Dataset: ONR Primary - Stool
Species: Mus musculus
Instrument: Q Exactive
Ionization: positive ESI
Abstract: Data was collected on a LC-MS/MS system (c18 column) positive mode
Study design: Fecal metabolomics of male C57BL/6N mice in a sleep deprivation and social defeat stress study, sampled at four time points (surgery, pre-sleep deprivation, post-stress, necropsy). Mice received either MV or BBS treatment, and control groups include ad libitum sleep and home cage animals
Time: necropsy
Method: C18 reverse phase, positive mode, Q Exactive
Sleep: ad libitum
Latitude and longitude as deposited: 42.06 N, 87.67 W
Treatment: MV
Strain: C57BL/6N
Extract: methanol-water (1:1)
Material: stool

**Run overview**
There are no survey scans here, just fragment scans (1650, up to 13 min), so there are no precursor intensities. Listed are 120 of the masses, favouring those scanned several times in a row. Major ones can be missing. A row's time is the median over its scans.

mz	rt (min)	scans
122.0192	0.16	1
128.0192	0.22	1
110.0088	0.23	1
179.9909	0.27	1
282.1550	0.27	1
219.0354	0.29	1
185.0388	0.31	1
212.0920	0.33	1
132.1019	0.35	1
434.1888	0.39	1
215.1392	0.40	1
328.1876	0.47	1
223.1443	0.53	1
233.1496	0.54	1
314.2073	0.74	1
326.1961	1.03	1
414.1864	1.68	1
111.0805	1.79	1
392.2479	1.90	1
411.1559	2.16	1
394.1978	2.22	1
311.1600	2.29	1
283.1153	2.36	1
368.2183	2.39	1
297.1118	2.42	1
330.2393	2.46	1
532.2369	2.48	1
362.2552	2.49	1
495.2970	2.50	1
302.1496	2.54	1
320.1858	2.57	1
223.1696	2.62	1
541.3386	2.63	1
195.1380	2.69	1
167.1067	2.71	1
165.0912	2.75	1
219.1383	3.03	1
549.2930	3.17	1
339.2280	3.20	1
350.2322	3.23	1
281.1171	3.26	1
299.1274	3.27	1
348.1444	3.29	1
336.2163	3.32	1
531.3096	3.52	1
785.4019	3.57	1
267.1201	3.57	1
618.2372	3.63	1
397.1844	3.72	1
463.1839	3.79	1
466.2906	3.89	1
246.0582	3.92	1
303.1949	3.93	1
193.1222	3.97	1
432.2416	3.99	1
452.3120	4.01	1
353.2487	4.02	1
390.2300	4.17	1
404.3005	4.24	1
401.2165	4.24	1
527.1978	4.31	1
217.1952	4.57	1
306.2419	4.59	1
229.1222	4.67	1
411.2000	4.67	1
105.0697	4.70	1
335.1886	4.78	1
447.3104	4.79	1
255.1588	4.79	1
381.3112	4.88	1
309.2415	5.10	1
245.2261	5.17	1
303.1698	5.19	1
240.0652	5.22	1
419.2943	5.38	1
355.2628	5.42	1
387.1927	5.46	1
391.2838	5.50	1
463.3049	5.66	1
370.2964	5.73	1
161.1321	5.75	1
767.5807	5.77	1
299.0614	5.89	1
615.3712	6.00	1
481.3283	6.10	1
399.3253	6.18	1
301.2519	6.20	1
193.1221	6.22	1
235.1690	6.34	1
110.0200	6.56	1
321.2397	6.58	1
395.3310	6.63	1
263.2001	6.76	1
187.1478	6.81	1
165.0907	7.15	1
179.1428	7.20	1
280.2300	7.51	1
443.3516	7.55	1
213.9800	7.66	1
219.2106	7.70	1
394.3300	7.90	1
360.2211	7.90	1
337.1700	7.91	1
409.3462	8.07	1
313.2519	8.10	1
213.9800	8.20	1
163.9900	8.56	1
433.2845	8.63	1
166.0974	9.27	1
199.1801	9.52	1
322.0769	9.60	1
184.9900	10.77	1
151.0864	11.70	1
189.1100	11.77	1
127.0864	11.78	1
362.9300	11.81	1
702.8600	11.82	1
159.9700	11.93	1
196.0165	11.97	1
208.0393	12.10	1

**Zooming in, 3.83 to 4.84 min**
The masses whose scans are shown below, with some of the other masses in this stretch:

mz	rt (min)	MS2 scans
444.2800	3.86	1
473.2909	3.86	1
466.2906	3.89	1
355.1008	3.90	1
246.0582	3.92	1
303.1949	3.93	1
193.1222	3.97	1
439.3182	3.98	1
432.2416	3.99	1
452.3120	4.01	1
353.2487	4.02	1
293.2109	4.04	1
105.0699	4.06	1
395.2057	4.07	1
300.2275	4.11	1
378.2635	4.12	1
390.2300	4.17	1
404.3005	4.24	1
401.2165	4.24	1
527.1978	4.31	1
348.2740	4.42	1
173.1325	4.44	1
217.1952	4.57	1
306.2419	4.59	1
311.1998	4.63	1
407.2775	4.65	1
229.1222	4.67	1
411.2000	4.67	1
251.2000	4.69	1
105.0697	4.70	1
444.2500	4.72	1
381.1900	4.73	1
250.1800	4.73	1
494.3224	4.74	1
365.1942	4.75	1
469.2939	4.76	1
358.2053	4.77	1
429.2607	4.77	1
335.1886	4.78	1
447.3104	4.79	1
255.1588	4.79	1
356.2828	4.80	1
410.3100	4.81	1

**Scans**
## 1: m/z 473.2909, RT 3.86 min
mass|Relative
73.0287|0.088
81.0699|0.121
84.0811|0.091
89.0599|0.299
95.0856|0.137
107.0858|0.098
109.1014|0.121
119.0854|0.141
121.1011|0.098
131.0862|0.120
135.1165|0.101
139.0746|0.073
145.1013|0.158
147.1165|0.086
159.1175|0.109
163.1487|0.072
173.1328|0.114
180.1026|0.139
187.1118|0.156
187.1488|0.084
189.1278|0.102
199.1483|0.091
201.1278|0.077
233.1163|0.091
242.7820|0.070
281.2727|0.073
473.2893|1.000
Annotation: Candidate ion formulas, none certain: C29H37N4O2+ 0.10. Fragments with one fitting formula: 173.1328 C13H17+, 163.1487 C12H19+, 159.1175 C12H15+, 147.1165 C11H15+, 145.1013 C11H13+, 135.1165 C10H15+, 131.0862 C10H11+, 121.1011 C9H13+, 119.0854 C9H11+, 109.1014 C8H13+, 107.0858 C8H11+, 95.0856 C7H11+, 89.0599 C4H9O2+, 84.0811 C5H10N+, 81.0699 C6H9+, 73.0287 C3H5O2+.

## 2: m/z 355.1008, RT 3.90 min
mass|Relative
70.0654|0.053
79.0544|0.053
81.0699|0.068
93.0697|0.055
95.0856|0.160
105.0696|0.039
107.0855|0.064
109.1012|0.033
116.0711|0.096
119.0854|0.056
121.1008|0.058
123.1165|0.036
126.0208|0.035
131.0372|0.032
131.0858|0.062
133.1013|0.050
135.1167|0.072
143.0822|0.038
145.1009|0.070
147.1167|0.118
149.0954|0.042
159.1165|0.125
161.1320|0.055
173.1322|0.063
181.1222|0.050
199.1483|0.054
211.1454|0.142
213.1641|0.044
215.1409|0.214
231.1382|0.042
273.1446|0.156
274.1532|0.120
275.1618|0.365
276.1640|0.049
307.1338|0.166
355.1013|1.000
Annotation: Fragments with one fitting formula: 159.1165 C12H15+, 147.1167 C11H15+, 145.1009 C11H13+, 135.1167 C10H15+, 133.1013 C10H13+, 131.0858 C10H11+, 123.1165 C9H15+, 121.1008 C9H13+, 119.0854 C9H11+, 116.0711 C5H10NO2+, 109.1012 C8H13+, 107.0855 C8H11+, 105.0696 C8H9+, 95.0856 C7H11+, 93.0697 C7H9+, 81.0699 C6H9+, 79.0544 C6H7+, 70.0654 C4H8N+.

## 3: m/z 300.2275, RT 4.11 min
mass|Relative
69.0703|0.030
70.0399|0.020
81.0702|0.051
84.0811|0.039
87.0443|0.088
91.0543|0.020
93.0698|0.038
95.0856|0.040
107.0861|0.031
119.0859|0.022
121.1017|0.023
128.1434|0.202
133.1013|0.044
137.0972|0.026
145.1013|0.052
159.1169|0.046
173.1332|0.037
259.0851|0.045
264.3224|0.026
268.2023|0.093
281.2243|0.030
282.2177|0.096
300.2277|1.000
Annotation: Ion C15H30N3O3+; neutral C15H29N3O3, RDBE 3; structure open.
Peak formulas, by exact mass: 300.2277 precursor | 282.2177 C15H28N3O2+ (H2O lost) | 268.2023 C14H26N3O2+ (CH4O lost) | 173.1332 C13H17+ | 159.1169 C12H15+ | 145.1013 C11H13+ | 133.1013 C10H13+ | 128.1434 C8H18N+ (C7H12N2O3 lost) | 121.1017 C9H13+ (C6H17N3O3 lost) | 119.0859 C9H11+ | 107.0861 C8H11+ (C7H19N3O3 lost) | 95.0856 C7H11+ | 93.0698 C7H9+ | 91.0543 C7H7+ | 87.0443 C4H7O2+ | 84.0811 C5H10N+ | 81.0702 C6H9+ | 69.0703 C5H9+

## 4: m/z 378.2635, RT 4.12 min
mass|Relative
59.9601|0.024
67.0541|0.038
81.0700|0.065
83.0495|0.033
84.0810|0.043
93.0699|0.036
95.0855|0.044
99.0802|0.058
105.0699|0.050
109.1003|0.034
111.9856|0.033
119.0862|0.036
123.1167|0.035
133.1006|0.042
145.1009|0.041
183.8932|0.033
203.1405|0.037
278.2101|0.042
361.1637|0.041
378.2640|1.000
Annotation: Composition C22H36NO4+; not identified further. (p = 0.90).
Peak formulas, by exact mass: 378.2640 precursor | 145.1009 C11H13+ | 133.1006 C10H13+ | 123.1167 C9H15+ | 119.0862 C9H11+ | 109.1003 C8H13+ | 105.0699 C8H9+ | 99.0802 C6H11O+ | 95.0855 C7H11+ | 93.0699 C7H9+ | 84.0810 C5H10N+ | 83.0495 C5H7O+ | 81.0700 C6H9+ | 67.0541 C5H7+

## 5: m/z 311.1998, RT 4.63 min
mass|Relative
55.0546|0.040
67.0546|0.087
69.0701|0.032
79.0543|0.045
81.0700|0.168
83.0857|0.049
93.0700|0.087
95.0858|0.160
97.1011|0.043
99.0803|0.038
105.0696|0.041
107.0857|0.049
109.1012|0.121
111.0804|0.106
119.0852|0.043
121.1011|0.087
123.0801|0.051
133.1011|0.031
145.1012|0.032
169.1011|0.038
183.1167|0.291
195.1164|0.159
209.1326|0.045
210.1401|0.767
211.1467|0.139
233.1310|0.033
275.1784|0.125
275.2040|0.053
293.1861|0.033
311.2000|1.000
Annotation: Composition C21H27O2+; not identified further. (p = 0.93).
Peak formulas, by exact mass: 311.2000 precursor | 275.1784 C21H23+ (2 H2O lost) | 210.1401 C16H18+• | 209.1326 C16H17+ (C5H10O2 lost) | 195.1164 C15H15+ (C6H12O2 lost) | 183.1167 C14H15+ (C7H12O2 lost) | 169.1011 C13H13+ (C8H14O2 lost) | 145.1012 C11H13+ (C10H14O2 lost) | 133.1011 C10H13+ (C11H14O2 lost) | 123.0801 C8H11O+ (C13H16O lost) | 121.1011 C9H13+ (C12H14O2 lost) | 119.0852 C9H11+ (C12H16O2 lost) | 111.0804 C7H11O+ | 109.1012 C8H13+ | 107.0857 C8H11+ | 105.0696 C8H9+ | 99.0803 C6H11O+ | 97.1011 C7H13+ | 95.0858 C7H11+ | 93.0700 C7H9+ | 83.0857 C6H11+ | 81.0700 C6H9+ | 79.0543 C6H7+ | 69.0701 C5H9+ | 67.0546 C5H7+ | 55.0546 C4H7+

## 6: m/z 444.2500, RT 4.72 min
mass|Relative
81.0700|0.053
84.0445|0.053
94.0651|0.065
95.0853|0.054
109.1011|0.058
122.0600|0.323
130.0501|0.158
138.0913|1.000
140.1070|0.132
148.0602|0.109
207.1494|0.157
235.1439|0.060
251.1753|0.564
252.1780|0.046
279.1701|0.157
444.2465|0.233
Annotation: Candidate ion formulas, none certain: C24H34N3O5+ 0.12. Fragments with one fitting formula: 140.1070 C8H14NO+, 138.0913 C8H12NO+, 130.0501 C5H8NO3+, 122.0600 C7H8NO+, 109.1011 C8H13+, 95.0853 C7H11+, 94.0651 C6H8N+, 84.0445 C4H6NO+, 81.0700 C6H9+.

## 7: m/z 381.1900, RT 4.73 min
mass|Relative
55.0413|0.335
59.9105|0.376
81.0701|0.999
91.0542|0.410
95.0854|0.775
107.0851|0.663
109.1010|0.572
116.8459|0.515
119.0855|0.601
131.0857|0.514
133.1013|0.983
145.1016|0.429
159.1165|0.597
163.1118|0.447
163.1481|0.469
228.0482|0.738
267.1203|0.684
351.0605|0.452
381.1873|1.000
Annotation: Ion formula probably C20H29O7+. (p = 0.74).
Peak formulas, by exact mass: 381.1873 precursor | 163.1481 C12H19+ | 163.1118 C11H15O+ | 159.1165 C12H15+ | 145.1016 C11H13+ | 133.1013 C10H13+ | 131.0857 C10H11+ | 119.0855 C9H11+ | 109.1010 C8H13+ | 107.0851 C8H11+ | 95.0854 C7H11+ | 91.0542 C7H7+ | 81.0701 C6H9+

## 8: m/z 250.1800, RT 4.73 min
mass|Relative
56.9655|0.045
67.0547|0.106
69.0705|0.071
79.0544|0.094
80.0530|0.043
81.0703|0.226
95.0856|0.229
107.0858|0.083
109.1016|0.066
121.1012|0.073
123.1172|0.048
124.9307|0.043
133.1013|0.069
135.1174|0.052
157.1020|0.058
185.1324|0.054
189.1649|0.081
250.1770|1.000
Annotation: Candidate ion formulas, none certain: C15H24NO2+ 0.82. If right, neutral C15H23NO2, [M+H]+. Assuming C15H24NO2+: fragments: 185.1324 C14H17+, 157.1020 C12H13+, 135.1174 C10H15+, 133.1013 C10H13+, 123.1172 C9H15+, 121.1012 C9H13+, 109.1016 C8H13+, 107.0858 C8H11+, 95.0856 C7H11+, 81.0703 C6H9+, 79.0544 C6H7+, 69.0705 C5H9+, 67.0547 C5H7+.

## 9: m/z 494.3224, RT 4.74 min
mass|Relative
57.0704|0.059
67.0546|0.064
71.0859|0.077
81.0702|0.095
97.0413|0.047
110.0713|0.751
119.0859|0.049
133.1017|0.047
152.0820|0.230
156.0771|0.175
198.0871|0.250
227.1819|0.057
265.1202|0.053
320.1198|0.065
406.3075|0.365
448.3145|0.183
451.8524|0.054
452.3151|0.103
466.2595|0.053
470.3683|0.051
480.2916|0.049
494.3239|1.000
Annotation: C26H44N3O6+; most likely C26H43N3O6 as [M+H]+. No structure assigned. (p = 0.90). Class: Carboxylic acids and derivatives.
Peak formulas, by exact mass: 494.3239 precursor | 406.3075 C23H40N3O3+ (C3H4O3 lost) | 198.0871 C8H12N3O3+ | 156.0771 C6H10N3O2+ | 152.0820 C7H10N3O+ | 133.1017 C10H13+ | 119.0859 C9H11+ | 110.0713 C5H8N3+ | 81.0702 C6H9+ | 71.0859 C5H11+ | 67.0546 C5H7+ | 57.0704 C4H9+
Structure candidates for C26H43N3O6 [M+H]+, most likely first: CC(=O)N(C(=O)CCCCCCCCCCCCCCCCC(=O)O)C(Cc1cnc[nH]1)C(=O)O (in silico): 0.17 | not listed: 0.83

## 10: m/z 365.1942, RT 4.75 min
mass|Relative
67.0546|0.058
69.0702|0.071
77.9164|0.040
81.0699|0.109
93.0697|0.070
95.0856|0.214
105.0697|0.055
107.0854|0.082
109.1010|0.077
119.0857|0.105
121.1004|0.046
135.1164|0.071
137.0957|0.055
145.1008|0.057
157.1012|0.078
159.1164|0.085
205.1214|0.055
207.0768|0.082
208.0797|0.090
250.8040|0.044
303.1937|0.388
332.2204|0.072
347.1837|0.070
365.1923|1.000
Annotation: Neutral losses: H2O to 347.1837. Fragments with one fitting formula: 159.1164 C12H15+, 157.1012 C12H13+, 145.1008 C11H13+, 135.1164 C10H15+, 119.0857 C9H11+, 109.1010 C8H13+, 107.0854 C8H11+, 105.0697 C8H9+, 95.0856 C7H11+, 93.0697 C7H9+, 81.0699 C6H9+, 69.0702 C5H9+, 67.0546 C5H7+.

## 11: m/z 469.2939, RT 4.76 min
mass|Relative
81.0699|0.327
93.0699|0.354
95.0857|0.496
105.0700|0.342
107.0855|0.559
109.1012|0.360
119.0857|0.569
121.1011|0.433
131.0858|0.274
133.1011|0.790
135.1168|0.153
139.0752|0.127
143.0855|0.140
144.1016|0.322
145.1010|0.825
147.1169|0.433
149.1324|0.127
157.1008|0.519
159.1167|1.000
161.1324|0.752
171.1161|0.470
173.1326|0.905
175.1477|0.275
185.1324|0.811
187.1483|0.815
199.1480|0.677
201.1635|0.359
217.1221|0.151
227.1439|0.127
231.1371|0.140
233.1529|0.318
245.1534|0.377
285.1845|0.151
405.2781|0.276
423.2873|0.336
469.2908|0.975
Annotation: Neutral losses: CH2O2 + H2O to 405.2781. Fragments with one fitting formula: 173.1326 C13H17+, 171.1161 C13H15+, 161.1324 C12H17+, 159.1167 C12H15+, 157.1008 C12H13+, 149.1324 C11H17+, 147.1169 C11H15+, 145.1010 C11H13+, 143.0855 C11H11+, 135.1168 C10H15+, 133.1011 C10H13+, 131.0858 C10H11+, 121.1011 C9H13+, 119.0857 C9H11+, 109.1012 C8H13+, 107.0855 C8H11+, 105.0700 C8H9+, 95.0857 C7H11+, 93.0699 C7H9+, 81.0699 C6H9+.

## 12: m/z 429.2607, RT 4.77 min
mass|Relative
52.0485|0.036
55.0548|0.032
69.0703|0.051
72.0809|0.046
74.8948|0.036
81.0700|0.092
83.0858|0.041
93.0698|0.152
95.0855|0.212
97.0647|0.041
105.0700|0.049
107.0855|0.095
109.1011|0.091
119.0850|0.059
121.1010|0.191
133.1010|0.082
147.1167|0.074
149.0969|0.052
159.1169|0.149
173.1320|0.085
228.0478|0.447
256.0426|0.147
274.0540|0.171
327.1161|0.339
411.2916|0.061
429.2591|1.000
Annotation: Ion formula probably C24H38NaO5+. (p = 0.62).
Peak formulas, by exact mass: 429.2591 precursor | 173.1320 C13H17+ | 159.1169 C12H15+ | 149.0969 C10H13O+ | 147.1167 C11H15+ | 133.1010 C10H13+ | 121.1010 C9H13+ | 119.0850 C9H11+ | 109.1011 C8H13+ | 107.0855 C8H11+ | 105.0700 C8H9+ | 97.0647 C6H9O+ | 95.0855 C7H11+ | 93.0698 C7H9+ | 83.0858 C6H11+ | 81.0700 C6H9+ | 69.0703 C5H9+ | 55.0548 C4H7+

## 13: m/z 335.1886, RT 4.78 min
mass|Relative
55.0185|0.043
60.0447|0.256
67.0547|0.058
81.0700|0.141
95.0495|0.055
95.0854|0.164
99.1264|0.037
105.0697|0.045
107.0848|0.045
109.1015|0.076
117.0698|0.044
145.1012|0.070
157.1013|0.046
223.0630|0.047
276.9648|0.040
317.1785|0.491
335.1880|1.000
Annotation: Ion formula probably C19H28ClN2O+. A better scan would help confirm this. (p = 0.79).
Peak formulas, by exact mass: 335.1880 precursor | 317.1785 C19H26ClN2+ (H2O lost) | 223.0630 C11H12ClN2O+ (C8H16 lost) | 157.1013 C12H13+ (C7H15ClN2O lost) | 145.1012 C11H13+ (C8H15ClN2O lost) | 117.0698 C9H9+ | 109.1015 C8H13+ | 107.0848 C8H11+ | 105.0697 C8H9+ | 95.0854 C7H11+ | 95.0495 C6H7O+ | 81.0700 C6H9+ | 67.0547 C5H7+ | 60.0447 C2H6NO+ | 55.0185 C3H3O+

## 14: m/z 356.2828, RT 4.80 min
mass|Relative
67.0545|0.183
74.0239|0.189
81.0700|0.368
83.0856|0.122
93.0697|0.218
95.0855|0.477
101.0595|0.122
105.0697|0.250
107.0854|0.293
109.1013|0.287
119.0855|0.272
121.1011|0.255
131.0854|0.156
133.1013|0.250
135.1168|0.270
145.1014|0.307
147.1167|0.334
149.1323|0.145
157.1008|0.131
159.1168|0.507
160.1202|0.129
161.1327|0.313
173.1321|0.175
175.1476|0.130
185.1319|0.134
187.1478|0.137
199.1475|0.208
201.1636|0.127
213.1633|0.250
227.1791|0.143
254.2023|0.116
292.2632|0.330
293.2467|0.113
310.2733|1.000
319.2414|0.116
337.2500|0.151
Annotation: Fragments with one fitting formula: 149.1323 C11H17+, 147.1167 C11H15+, 145.1014 C11H13+, 135.1168 C10H15+, 133.1013 C10H13+, 131.0854 C10H11+, 121.1011 C9H13+, 119.0855 C9H11+, 109.1013 C8H13+, 107.0854 C8H11+, 105.0697 C8H9+, 101.0595 C5H9O2+, 95.0855 C7H11+, 93.0697 C7H9+, 83.0856 C6H11+, 81.0700 C6H9+, 74.0239 C2H4NO2+, 67.0545 C5H7+.

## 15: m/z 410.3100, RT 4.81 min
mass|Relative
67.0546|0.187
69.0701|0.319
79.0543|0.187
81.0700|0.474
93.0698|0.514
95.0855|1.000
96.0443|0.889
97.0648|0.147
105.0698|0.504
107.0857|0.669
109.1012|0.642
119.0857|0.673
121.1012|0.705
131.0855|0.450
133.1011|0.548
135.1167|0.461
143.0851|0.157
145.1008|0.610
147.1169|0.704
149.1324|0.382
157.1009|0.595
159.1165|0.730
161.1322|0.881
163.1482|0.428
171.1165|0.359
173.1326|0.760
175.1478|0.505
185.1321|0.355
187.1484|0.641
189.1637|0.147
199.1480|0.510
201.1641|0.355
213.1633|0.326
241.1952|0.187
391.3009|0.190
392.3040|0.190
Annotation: Candidate ion formulas, none certain: C20H44NO7+ 0.68. Assuming C20H44NO7+: assigned product ions: 213.1633 C16H21+, 201.1641 C15H21+, 199.1480 C15H19+, 189.1637 C14H21+, 187.1484 C14H19+, 185.1321 C14H17+, 175.1478 C13H19+, 173.1326 C13H17+, 171.1165 C13H15+, 163.1482 C12H19+, 161.1322 C12H17+, 159.1165 C12H15+, 157.1009 C12H13+, 149.1324 C11H17+, 147.1169 C11H15+, 145.1008 C11H13+, 143.0851 C11H11+, 135.1167 C10H15+, 133.1011 C10H13+, 131.0855 C10H11+, 121.1012 C9H13+, 119.0857 C9H11+, 109.1012 C8H13+, 107.0857 C8H11+, 105.0698 C8H9+, 97.0648 C6H9O+, 95.0855 C7H11+, 93.0698 C7H9+, 81.0700 C6H9+, 79.0543 C6H7+, 69.0701 C5H9+, 67.0546 C5H7+.

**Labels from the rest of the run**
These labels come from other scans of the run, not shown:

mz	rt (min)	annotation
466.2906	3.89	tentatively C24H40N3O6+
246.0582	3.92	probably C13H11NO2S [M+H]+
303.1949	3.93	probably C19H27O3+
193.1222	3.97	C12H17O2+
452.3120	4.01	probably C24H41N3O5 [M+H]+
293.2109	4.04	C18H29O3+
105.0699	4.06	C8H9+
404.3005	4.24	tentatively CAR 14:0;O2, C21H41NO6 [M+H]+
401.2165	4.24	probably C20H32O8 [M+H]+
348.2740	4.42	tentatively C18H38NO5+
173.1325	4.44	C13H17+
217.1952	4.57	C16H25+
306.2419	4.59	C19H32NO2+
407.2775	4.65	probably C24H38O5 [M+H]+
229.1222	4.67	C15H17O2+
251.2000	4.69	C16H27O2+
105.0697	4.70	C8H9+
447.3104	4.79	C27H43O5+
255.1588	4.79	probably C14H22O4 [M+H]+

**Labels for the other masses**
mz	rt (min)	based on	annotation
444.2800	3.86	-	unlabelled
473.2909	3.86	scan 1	unlabelled
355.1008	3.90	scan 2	unlabelled
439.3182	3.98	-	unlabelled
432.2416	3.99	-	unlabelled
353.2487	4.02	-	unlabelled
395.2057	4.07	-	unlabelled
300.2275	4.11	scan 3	C15H30N3O3+
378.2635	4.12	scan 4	C22H36NO4+
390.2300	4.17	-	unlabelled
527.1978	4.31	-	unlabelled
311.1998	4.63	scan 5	C21H27O2+
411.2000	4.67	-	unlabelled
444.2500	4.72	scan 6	unlabelled
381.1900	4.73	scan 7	tentatively C20H29O7+
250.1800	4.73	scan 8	unlabelled
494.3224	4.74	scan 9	probably C26H43N3O6 [M+H]+
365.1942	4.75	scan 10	unlabelled
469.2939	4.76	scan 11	unlabelled
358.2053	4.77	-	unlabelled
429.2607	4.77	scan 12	tentatively C24H38NaO5+
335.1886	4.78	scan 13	tentatively C19H28ClN2O+
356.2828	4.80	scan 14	unlabelled
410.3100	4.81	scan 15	unlabelled